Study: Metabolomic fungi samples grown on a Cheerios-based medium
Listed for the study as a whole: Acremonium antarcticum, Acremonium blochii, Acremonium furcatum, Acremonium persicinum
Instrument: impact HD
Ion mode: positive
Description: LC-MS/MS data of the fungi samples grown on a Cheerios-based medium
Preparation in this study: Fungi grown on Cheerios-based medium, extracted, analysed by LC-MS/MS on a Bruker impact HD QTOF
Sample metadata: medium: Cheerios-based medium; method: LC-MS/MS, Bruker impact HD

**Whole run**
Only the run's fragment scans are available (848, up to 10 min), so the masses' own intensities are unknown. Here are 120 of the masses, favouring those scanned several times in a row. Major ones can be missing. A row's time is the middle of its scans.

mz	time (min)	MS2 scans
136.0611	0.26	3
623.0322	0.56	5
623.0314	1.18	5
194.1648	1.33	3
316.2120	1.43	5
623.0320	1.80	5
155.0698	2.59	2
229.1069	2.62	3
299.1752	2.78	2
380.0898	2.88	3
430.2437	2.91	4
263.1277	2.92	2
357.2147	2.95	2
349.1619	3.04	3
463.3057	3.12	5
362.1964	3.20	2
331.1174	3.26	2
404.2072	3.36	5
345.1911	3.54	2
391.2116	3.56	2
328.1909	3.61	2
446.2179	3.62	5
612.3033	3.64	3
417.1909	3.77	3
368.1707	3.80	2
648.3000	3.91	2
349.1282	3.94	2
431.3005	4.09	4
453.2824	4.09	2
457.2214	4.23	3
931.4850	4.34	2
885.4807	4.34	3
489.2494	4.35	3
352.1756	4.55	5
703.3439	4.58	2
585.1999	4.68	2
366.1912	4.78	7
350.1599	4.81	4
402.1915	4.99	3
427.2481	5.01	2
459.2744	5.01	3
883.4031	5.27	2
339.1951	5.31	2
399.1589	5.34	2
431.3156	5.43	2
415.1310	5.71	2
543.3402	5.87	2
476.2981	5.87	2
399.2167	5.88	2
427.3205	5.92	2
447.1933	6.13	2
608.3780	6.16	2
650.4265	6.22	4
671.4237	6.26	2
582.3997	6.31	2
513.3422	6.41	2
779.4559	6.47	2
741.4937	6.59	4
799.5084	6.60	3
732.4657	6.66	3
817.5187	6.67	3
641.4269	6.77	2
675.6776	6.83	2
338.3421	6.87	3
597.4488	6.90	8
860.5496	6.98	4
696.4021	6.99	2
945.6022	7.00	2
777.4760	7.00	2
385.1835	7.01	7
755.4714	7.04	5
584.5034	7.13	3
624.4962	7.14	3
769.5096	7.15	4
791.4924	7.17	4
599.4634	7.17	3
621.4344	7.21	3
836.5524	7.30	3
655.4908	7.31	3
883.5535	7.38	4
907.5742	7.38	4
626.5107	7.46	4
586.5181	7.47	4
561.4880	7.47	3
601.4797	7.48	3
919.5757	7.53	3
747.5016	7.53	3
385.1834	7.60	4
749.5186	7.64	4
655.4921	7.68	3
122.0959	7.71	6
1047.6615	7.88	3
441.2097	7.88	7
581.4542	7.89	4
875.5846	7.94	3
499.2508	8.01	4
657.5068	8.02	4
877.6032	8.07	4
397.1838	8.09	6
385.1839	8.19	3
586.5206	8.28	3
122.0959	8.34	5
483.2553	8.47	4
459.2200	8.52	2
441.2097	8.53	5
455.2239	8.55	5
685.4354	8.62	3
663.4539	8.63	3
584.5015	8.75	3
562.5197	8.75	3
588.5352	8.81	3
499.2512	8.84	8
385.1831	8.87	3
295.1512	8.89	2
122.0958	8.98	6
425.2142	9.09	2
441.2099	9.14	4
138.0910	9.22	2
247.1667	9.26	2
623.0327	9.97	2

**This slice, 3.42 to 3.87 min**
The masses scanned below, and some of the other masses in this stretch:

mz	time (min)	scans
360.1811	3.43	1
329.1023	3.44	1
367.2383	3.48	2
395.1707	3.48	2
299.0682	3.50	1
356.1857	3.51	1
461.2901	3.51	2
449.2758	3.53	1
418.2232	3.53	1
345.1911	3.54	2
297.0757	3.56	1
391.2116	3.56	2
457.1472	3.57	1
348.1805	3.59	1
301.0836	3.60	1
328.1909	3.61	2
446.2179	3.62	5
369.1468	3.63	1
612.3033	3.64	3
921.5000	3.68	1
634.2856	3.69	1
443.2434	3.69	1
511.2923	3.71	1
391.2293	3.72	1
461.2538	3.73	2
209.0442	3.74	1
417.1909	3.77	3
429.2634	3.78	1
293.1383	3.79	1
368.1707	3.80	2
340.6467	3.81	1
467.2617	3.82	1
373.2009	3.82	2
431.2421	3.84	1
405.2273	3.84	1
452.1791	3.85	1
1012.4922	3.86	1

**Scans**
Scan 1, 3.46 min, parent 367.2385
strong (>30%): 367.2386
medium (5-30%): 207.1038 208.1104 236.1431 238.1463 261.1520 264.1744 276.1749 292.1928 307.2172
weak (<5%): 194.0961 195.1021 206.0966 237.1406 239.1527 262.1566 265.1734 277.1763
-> [M+H]+ of Fumigaclavine C (C23H30N2O2); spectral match. C=CC(C)(C)c1[nH]c2cccc3c2c1CC1C3C(OC(C)=O)C(C)CN1C. Belongs to Ergoline and derivatives.
Peaks: 194.0961 = C14H12N+ | 207.1038 = C15H13N+• | 208.1104 = C15H14N+ | 236.1431 = C17H18N+ | 238.1463 = C16H18N2+• | 239.1527 = C16H19N2+ | 264.1744 = C19H22N+ | 292.1928 = C20H24N2+• | 367.2386 = precursor

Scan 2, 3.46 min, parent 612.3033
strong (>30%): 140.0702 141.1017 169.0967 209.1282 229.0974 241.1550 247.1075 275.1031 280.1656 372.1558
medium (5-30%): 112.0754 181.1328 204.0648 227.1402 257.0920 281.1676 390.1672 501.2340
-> Best ion formula, uncertain: C31H42N5O8+. (p = 0.65).
Peaks: 112.0754 = C6H10NO+ | 140.0702 = C7H10NO2+ | 141.1017 = C7H13N2O+ | 169.0967 = C8H13N2O2+ | 181.1328 = C10H17N2O+ | 204.0648 = C11H10NO3+ | 209.1282 = C11H17N2O2+ | 227.1402 = C14H17N3+• | 247.1075 = C13H15N2O3+ | 257.0920 = C14H13N2O3+ | 275.1031 = C17H13N3O+•

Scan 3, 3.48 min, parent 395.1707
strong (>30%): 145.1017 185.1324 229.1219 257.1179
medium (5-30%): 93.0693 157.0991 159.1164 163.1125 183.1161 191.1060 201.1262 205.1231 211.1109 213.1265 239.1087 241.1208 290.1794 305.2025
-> Ion C20H27O8+, likely [M+H]+ of C20H26O8; structure open. (p = 0.91).
Possible structures for C20H26O8 [M+H]+ (probability): C=C1CC2OC(=O)C(C)C2C(CC(=O)O)(C(=O)OC)C1CCC(C)=CC(=O)O 12% | pseudolaric acid B3, COC(=O)C1=CCC23CCC(C(C)(CCC(=O)O)OC2=O)C3(OC(C)=O)CC1 11% | something else 77%
Peaks: 93.0693 = C7H9+ | 159.1164 = C12H15+ | 183.1161 = C14H15+ | 185.1324 = C14H17+ | 191.1060 = C12H15O2+ | 201.1262 = C14H17O+ | 211.1109 = C15H15O+ | 213.1265 = C15H17O+ | 229.1219 = C15H17O2+ | 241.1208 = C16H17O2+

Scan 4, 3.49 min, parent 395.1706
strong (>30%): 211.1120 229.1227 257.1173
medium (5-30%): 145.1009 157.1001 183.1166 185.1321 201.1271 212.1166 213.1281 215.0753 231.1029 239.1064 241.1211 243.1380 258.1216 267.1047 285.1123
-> Ion C20H27O8+, likely [M+H]+ of C20H26O8; structure open. (p = 0.94). Likely class: Prenol lipids.
Possible structures for C20H26O8 [M+H]+ (probability): C=C1CC2OC(=O)C(C)C2C(CC(=O)O)(C(=O)OC)C1CCC(C)=CC(=O)O 12% | pseudolaric acid B3, COC(=O)C1=CCC23CCC(C(C)(CCC(=O)O)OC2=O)C3(OC(C)=O)CC1 11% | something else 77%
Peaks: 145.1009 = C11H13+ | 157.1001 = C12H13+ | 183.1166 = C14H15+ | 185.1321 = C14H17+ | 201.1271 = C14H17O+ | 215.0753 = C6H15O8+ | 241.1211 = C16H17O2+ | 243.1380 = C16H19O2+ | 257.1173 = C16H17O3+ | 285.1123 = C17H17O4+

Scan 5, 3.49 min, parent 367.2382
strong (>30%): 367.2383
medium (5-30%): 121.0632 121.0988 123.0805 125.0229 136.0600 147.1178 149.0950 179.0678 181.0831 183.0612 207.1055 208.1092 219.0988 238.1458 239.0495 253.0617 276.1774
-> [M+H]+ of C23H30N2O2; a weak lead is Fumigaclavine C, C=CC(C)(C)c1[nH]c2cccc3c2c1CC1C3C(OC(C)=O)C(C)CN1C or something close to it.

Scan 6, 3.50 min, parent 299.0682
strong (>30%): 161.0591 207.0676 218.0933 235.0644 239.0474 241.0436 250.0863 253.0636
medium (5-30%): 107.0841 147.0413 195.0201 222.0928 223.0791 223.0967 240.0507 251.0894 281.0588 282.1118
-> Unassigned.

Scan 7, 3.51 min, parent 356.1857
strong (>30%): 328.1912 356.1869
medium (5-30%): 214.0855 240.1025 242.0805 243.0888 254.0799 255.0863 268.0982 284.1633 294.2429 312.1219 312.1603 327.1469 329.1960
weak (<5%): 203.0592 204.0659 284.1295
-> Unknown.

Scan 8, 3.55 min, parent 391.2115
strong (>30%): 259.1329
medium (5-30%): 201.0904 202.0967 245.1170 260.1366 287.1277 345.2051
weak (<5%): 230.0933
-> Ion C22H31O6+, likely [M+H]+ of C22H30O6; structure open. (p = 0.91).
Peaks: 201.0904 = C13H13O2+ | 245.1170 = C15H17O3+ | 259.1329 = C16H19O3+ | 287.1277 = C17H19O4+ | 345.2051 = C21H29O4+

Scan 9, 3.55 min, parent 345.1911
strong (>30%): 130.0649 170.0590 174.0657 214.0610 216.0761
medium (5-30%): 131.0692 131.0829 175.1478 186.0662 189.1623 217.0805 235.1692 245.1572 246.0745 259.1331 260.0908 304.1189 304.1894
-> Composition C17H29O7+; not identified further. This scan alone may not settle the call. Some main peaks are unassigned, so the spectrum may be mixed.

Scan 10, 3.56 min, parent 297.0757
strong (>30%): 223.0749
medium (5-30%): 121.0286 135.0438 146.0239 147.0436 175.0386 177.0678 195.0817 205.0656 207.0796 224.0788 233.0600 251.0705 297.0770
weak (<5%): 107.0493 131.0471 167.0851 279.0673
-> [M+H]+ of C17H12O5; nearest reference O=C1OC(=Cc2ccc(O)cc2)C(=O)C1c1ccc(O)cc1, or a close isomer.
Peaks: 107.0493 = C7H7O+ | 121.0286 = C7H5O2+ | 135.0438 = C8H7O2+ | 147.0436 = C9H7O2+ | 167.0851 = C13H11+ | 175.0386 = C10H7O3+ | 207.0796 = C15H11O+ | 223.0749 = C15H11O2+ | 251.0705 = C16H11O3+ | 297.0770 = precursor

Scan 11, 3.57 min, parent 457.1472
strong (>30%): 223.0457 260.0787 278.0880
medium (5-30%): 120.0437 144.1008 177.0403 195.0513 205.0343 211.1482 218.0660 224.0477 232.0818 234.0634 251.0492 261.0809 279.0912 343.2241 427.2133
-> Ion C20H21N6O7+, likely [M+H]+ of C20H20N6O7; structure open. (p = 0.95). Likely class: Pteridines and derivatives.
Possible structures for C20H20N6O7 [M+H]+ (probability): Terrelumamide A, COC(=O)c1ccccc1NC(=O)C(NC(=O)c1cnc2c(n1)c(O)nc(=O)n2C)C(C)O 45% | Isoterrelumamide A, COC(=O)c1ccccc1NC(=O)C(NC(=O)c1cnc2nc(O)n(C)c(=O)c2n1)C(C)O 15% | something else 40%
Peaks: 120.0437 = C7H6NO+ | 144.1008 = C7H14NO2+ | 177.0403 = C7H5N4O2+ | 195.0513 = C7H7N4O3+ | 211.1482 = C16H19+ | 223.0457 = C8H7N4O4+ | 232.0818 = C10H10N5O2+ | 278.0880 = C11H12N5O4+

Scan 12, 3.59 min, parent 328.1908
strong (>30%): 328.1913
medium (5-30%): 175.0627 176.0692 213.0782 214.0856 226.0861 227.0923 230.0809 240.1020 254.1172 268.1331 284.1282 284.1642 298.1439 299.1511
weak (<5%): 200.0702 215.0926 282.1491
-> Composition C20H26NO3+; not identified further. (p = 0.99). Likely class: Quinolines and derivatives.
Peaks: 175.0627 = C10H9NO2+• | 176.0692 = C10H10NO2+ | 200.0702 = C12H10NO2+ | 213.0782 = C13H11NO2+• | 214.0856 = C13H12NO2+ | 215.0926 = C13H13NO2+• | 226.0861 = C14H12NO2+ | 227.0923 = C14H13NO2+• | 230.0809 = C13H12NO3+ | 240.1020 = C15H14NO2+ | 254.1172 = C16H16NO2+ | 268.1331 = C17H18NO2+ | 284.1282 = C17H18NO3+ | 284.1642 = C18H22NO2+ | 298.1439 = C18H20NO3+ | 299.1511 = C18H21NO3+• | 328.1913 = precursor

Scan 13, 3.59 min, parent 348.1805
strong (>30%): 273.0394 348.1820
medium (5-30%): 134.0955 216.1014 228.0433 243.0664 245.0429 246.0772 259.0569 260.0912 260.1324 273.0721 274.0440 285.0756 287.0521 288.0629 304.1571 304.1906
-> Losses from the precursor: CO2 to 304.1906. By mass alone: 134.0955 C9H12N+.

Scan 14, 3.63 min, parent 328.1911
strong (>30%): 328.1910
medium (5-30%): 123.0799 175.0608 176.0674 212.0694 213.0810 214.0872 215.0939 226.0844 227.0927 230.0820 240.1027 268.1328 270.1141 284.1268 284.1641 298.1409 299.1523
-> By mass alone: 123.0799 C8H11O+.

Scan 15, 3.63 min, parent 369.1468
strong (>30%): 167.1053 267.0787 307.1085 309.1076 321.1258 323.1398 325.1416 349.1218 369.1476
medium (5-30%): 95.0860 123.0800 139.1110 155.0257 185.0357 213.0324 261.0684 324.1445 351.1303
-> Losses from the precursor: CH2O2 to 323.1398. By mass alone: 123.0800 C8H11O+.

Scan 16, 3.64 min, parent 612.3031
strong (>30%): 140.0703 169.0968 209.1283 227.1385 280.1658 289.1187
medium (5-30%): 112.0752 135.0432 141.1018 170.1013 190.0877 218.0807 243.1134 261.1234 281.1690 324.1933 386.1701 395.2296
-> By mass alone: 169.0968 C8H13N2O2+, 141.1018 C7H13N2O+, 140.0703 C7H10NO2+, 112.0752 C6H10NO+.

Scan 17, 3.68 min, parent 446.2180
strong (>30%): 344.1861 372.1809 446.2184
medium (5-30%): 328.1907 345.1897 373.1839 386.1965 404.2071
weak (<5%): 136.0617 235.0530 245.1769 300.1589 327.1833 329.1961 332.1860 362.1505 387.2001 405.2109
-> Losses from the precursor: C2H2O to 404.2071, C2H4O2 to 386.1965.

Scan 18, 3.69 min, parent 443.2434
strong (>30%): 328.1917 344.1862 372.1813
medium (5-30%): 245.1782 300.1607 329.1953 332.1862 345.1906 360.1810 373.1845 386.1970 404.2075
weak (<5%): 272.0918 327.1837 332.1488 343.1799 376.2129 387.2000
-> Best ion formula, uncertain: C26H35O6+. This ion alone may not settle the call. Some main peaks are unassigned, so the spectrum may be mixed.

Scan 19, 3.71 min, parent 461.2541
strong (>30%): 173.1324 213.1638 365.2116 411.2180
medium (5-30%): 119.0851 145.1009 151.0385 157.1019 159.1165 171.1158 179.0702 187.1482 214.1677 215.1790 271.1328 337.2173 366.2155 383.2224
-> Best ion formula, uncertain: C26H37O7+. This scan alone may not settle the call. (p = 0.78).
Peaks: 119.0851 = C9H11+ | 145.1009 = C11H13+ | 151.0385 = C8H7O3+ | 159.1165 = C12H15+ | 171.1158 = C13H15+ | 173.1324 = C13H17+ | 179.0702 = C10H11O3+ | 187.1482 = C14H19+ | 213.1638 = C16H21+ | 215.1790 = C16H23+ | 271.1328 = C17H19O3+

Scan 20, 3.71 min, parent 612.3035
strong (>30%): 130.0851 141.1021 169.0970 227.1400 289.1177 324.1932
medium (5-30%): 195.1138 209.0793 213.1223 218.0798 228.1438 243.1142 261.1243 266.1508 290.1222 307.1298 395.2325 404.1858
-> By mass alone: 141.1021 C7H13N2O+.

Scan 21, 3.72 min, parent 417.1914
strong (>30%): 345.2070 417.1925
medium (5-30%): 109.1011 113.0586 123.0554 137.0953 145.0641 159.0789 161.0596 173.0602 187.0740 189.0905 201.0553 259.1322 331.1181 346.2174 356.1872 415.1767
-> Formula candidates: C21H26FN4O4+ 0.54; C24H25N4O3+ 0.46. Top candidate: [M+H]+ of C21H25FN4O4. If C21H26FN4O4+: assigned ions: 345.2070 C19H26FN4O+, 331.1181 C16H16FN4O3+, 187.0740 C12H11O2+, 173.0602 C8H10FO3+, 145.0641 C10H9O+, 137.0953 C9H13O+, 113.0586 C6H9O2+, 109.1011 C8H13+.

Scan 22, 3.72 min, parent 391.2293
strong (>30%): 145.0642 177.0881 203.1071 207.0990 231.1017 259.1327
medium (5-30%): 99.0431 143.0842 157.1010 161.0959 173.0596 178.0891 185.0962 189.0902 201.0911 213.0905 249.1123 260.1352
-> Tentatively Hexa(methoxymethyl)melamine, COCN(COC)c1nc(N(COC)COC)nc(N(COC)COC)n1 (C15H30N6O6, [M+H]+). This scan alone may not settle the call. (p = 0.62).
Possible structures for C15H30N6O6 [M+H]+ (probability): Hexa(methoxymethyl)melamine, COCN(COC)c1nc(N(COC)COC)nc(N(COC)COC)n1 62% | something else 38%
Peaks: 99.0431 = C5H7O2+ | 143.0842 = C11H11+ | 145.0642 = C10H9O+ | 161.0959 = C11H13O+ | 173.0596 = C11H9O2+ | 177.0881 = C7H9N6+

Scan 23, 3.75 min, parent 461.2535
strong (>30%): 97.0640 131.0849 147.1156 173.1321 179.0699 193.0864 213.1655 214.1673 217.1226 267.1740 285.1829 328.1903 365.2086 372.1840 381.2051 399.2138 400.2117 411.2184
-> Best ion formula, uncertain: C26H37O7+.

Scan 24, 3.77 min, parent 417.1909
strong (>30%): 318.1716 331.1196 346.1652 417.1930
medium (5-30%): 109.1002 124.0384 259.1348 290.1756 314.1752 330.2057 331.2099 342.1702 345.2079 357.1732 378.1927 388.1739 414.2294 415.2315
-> By mass alone: 109.1002 C8H13+.

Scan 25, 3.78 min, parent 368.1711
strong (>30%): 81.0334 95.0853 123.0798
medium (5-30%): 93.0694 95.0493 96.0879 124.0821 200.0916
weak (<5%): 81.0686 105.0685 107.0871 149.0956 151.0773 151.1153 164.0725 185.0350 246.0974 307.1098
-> Best ion formula, uncertain: C18H26NO7+. (p = 0.74).
Peaks: 81.0334 = C5H5O+ | 93.0694 = C7H9+ | 95.0493 = C6H7O+ | 95.0853 = C7H11+ | 105.0685 = C8H9+ | 123.0798 = C8H11O+ | 149.0956 = C10H13O+ | 200.0916 = C9H14NO4+

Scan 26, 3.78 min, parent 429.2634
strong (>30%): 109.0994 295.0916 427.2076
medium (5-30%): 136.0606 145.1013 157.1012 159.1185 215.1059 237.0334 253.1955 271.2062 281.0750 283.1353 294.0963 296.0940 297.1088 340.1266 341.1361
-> Best ion formula, uncertain: C26H37O5+. Some main peaks are unassigned, so the spectrum may be mixed.

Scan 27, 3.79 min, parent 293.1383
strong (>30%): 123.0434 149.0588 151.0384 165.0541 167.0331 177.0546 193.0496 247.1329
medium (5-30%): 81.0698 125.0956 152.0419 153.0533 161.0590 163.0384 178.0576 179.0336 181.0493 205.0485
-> [M+H]+ of curvularin (C16H20O5); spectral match. CC1CCCCCC(=O)c2c(O)cc(O)cc2CC(=O)O1. Compound class: Phenylpropanoids and polyketides > Macrolides and analogues.
Peaks: 81.0698 = C6H9+ | 123.0434 = C7H7O2+ | 125.0956 = C8H13O+ | 149.0588 = C9H9O2+ | 151.0384 = C8H7O3+ | 153.0533 = C8H9O3+ | 161.0590 = C10H9O2+ | 163.0384 = C9H7O3+ | 165.0541 = C9H9O3+ | 167.0331 = C8H7O4+ | 177.0546 = C10H9O3+ | 179.0336 = C9H7O4+ | 181.0493 = C9H9O4+ | 193.0496 = C10H9O4+ | 205.0485 = C11H9O4+ | 247.1329 = C15H19O3+

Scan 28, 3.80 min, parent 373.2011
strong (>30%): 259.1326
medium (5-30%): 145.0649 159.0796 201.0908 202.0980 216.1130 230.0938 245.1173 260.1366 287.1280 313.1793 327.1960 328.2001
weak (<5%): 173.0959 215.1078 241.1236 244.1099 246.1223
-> Ion C22H29O5+, likely [M+H]+ of C22H28O5; structure open. (p = 0.80).
Peaks: 145.0649 = C10H9O+ | 159.0796 = C11H11O+ | 173.0959 = C12H13O+ | 201.0908 = C13H13O2+ | 202.0980 = C13H14O2+• | 245.1173 = C15H17O3+ | 259.1326 = C16H19O3+ | 313.1793 = C20H25O3+

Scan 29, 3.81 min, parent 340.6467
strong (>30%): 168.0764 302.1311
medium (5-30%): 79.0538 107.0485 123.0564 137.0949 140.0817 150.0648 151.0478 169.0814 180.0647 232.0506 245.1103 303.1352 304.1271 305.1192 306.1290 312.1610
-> By mass alone: 79.0538 C6H7+.

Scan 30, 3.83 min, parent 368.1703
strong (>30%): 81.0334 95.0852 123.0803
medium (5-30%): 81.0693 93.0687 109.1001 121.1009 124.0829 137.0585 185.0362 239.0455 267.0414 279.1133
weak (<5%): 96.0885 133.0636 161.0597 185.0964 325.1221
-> Best ion formula, uncertain: C18H26NO7+. (p = 0.74).
Peaks: 81.0334 = C5H5O+ | 81.0693 = C6H9+ | 93.0687 = C7H9+ | 95.0852 = C7H11+ | 109.1001 = C8H13+ | 121.1009 = C9H13+ | 123.0803 = C8H11O+ | 133.0636 = C9H9O+ | 137.0585 = C8H9O2+ | 161.0597 = C10H9O2+

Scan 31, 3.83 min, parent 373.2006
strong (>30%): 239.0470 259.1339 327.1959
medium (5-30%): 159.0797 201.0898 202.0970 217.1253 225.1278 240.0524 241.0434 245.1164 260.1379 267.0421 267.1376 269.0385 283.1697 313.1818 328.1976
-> Ion C22H29O5+, likely [M+H]+ of C22H28O5; structure open.

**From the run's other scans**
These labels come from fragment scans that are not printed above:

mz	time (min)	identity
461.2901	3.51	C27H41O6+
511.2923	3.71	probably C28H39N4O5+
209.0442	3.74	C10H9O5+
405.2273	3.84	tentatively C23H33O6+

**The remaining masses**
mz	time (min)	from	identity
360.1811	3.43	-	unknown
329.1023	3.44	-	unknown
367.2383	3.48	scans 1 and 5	putatively Fumigaclavine C, C23H30N2O2 [M+H]+
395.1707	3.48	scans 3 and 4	probably C20H26O8 [M+H]+
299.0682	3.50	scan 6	unknown
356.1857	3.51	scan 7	unknown
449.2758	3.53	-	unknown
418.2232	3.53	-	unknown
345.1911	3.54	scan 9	probably C17H29O7+ (the spectrum may be mixed)
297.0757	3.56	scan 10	tentatively O=C1OC(=Cc2ccc(O)cc2)C(=O)C1c1ccc(O)cc1 or an isomer, C17H12O5 [M+H]+
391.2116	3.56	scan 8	probably C22H30O6 [M+H]+
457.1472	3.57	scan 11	probably C20H20N6O7 [M+H]+
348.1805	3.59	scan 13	unknown
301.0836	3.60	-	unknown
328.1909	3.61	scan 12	C20H26NO3+
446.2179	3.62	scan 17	unknown
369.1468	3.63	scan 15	unknown
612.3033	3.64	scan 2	tentatively C31H42N5O8+
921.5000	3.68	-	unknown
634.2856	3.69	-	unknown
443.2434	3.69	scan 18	tentatively C26H35O6+ (the spectrum may be mixed)
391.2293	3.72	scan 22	tentatively Hexa(methoxymethyl)melamine, C15H30N6O6 [M+H]+, usually a lab contaminant
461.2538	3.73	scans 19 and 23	tentatively C26H37O7+
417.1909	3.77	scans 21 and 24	unknown
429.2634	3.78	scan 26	tentatively C26H37O5+ (the spectrum may be mixed)
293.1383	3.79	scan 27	putatively curvularin, C16H20O5 [M+H]+
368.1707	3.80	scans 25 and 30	tentatively C18H26NO7+
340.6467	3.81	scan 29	unknown
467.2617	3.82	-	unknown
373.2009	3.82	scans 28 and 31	probably C22H28O5 [M+H]+
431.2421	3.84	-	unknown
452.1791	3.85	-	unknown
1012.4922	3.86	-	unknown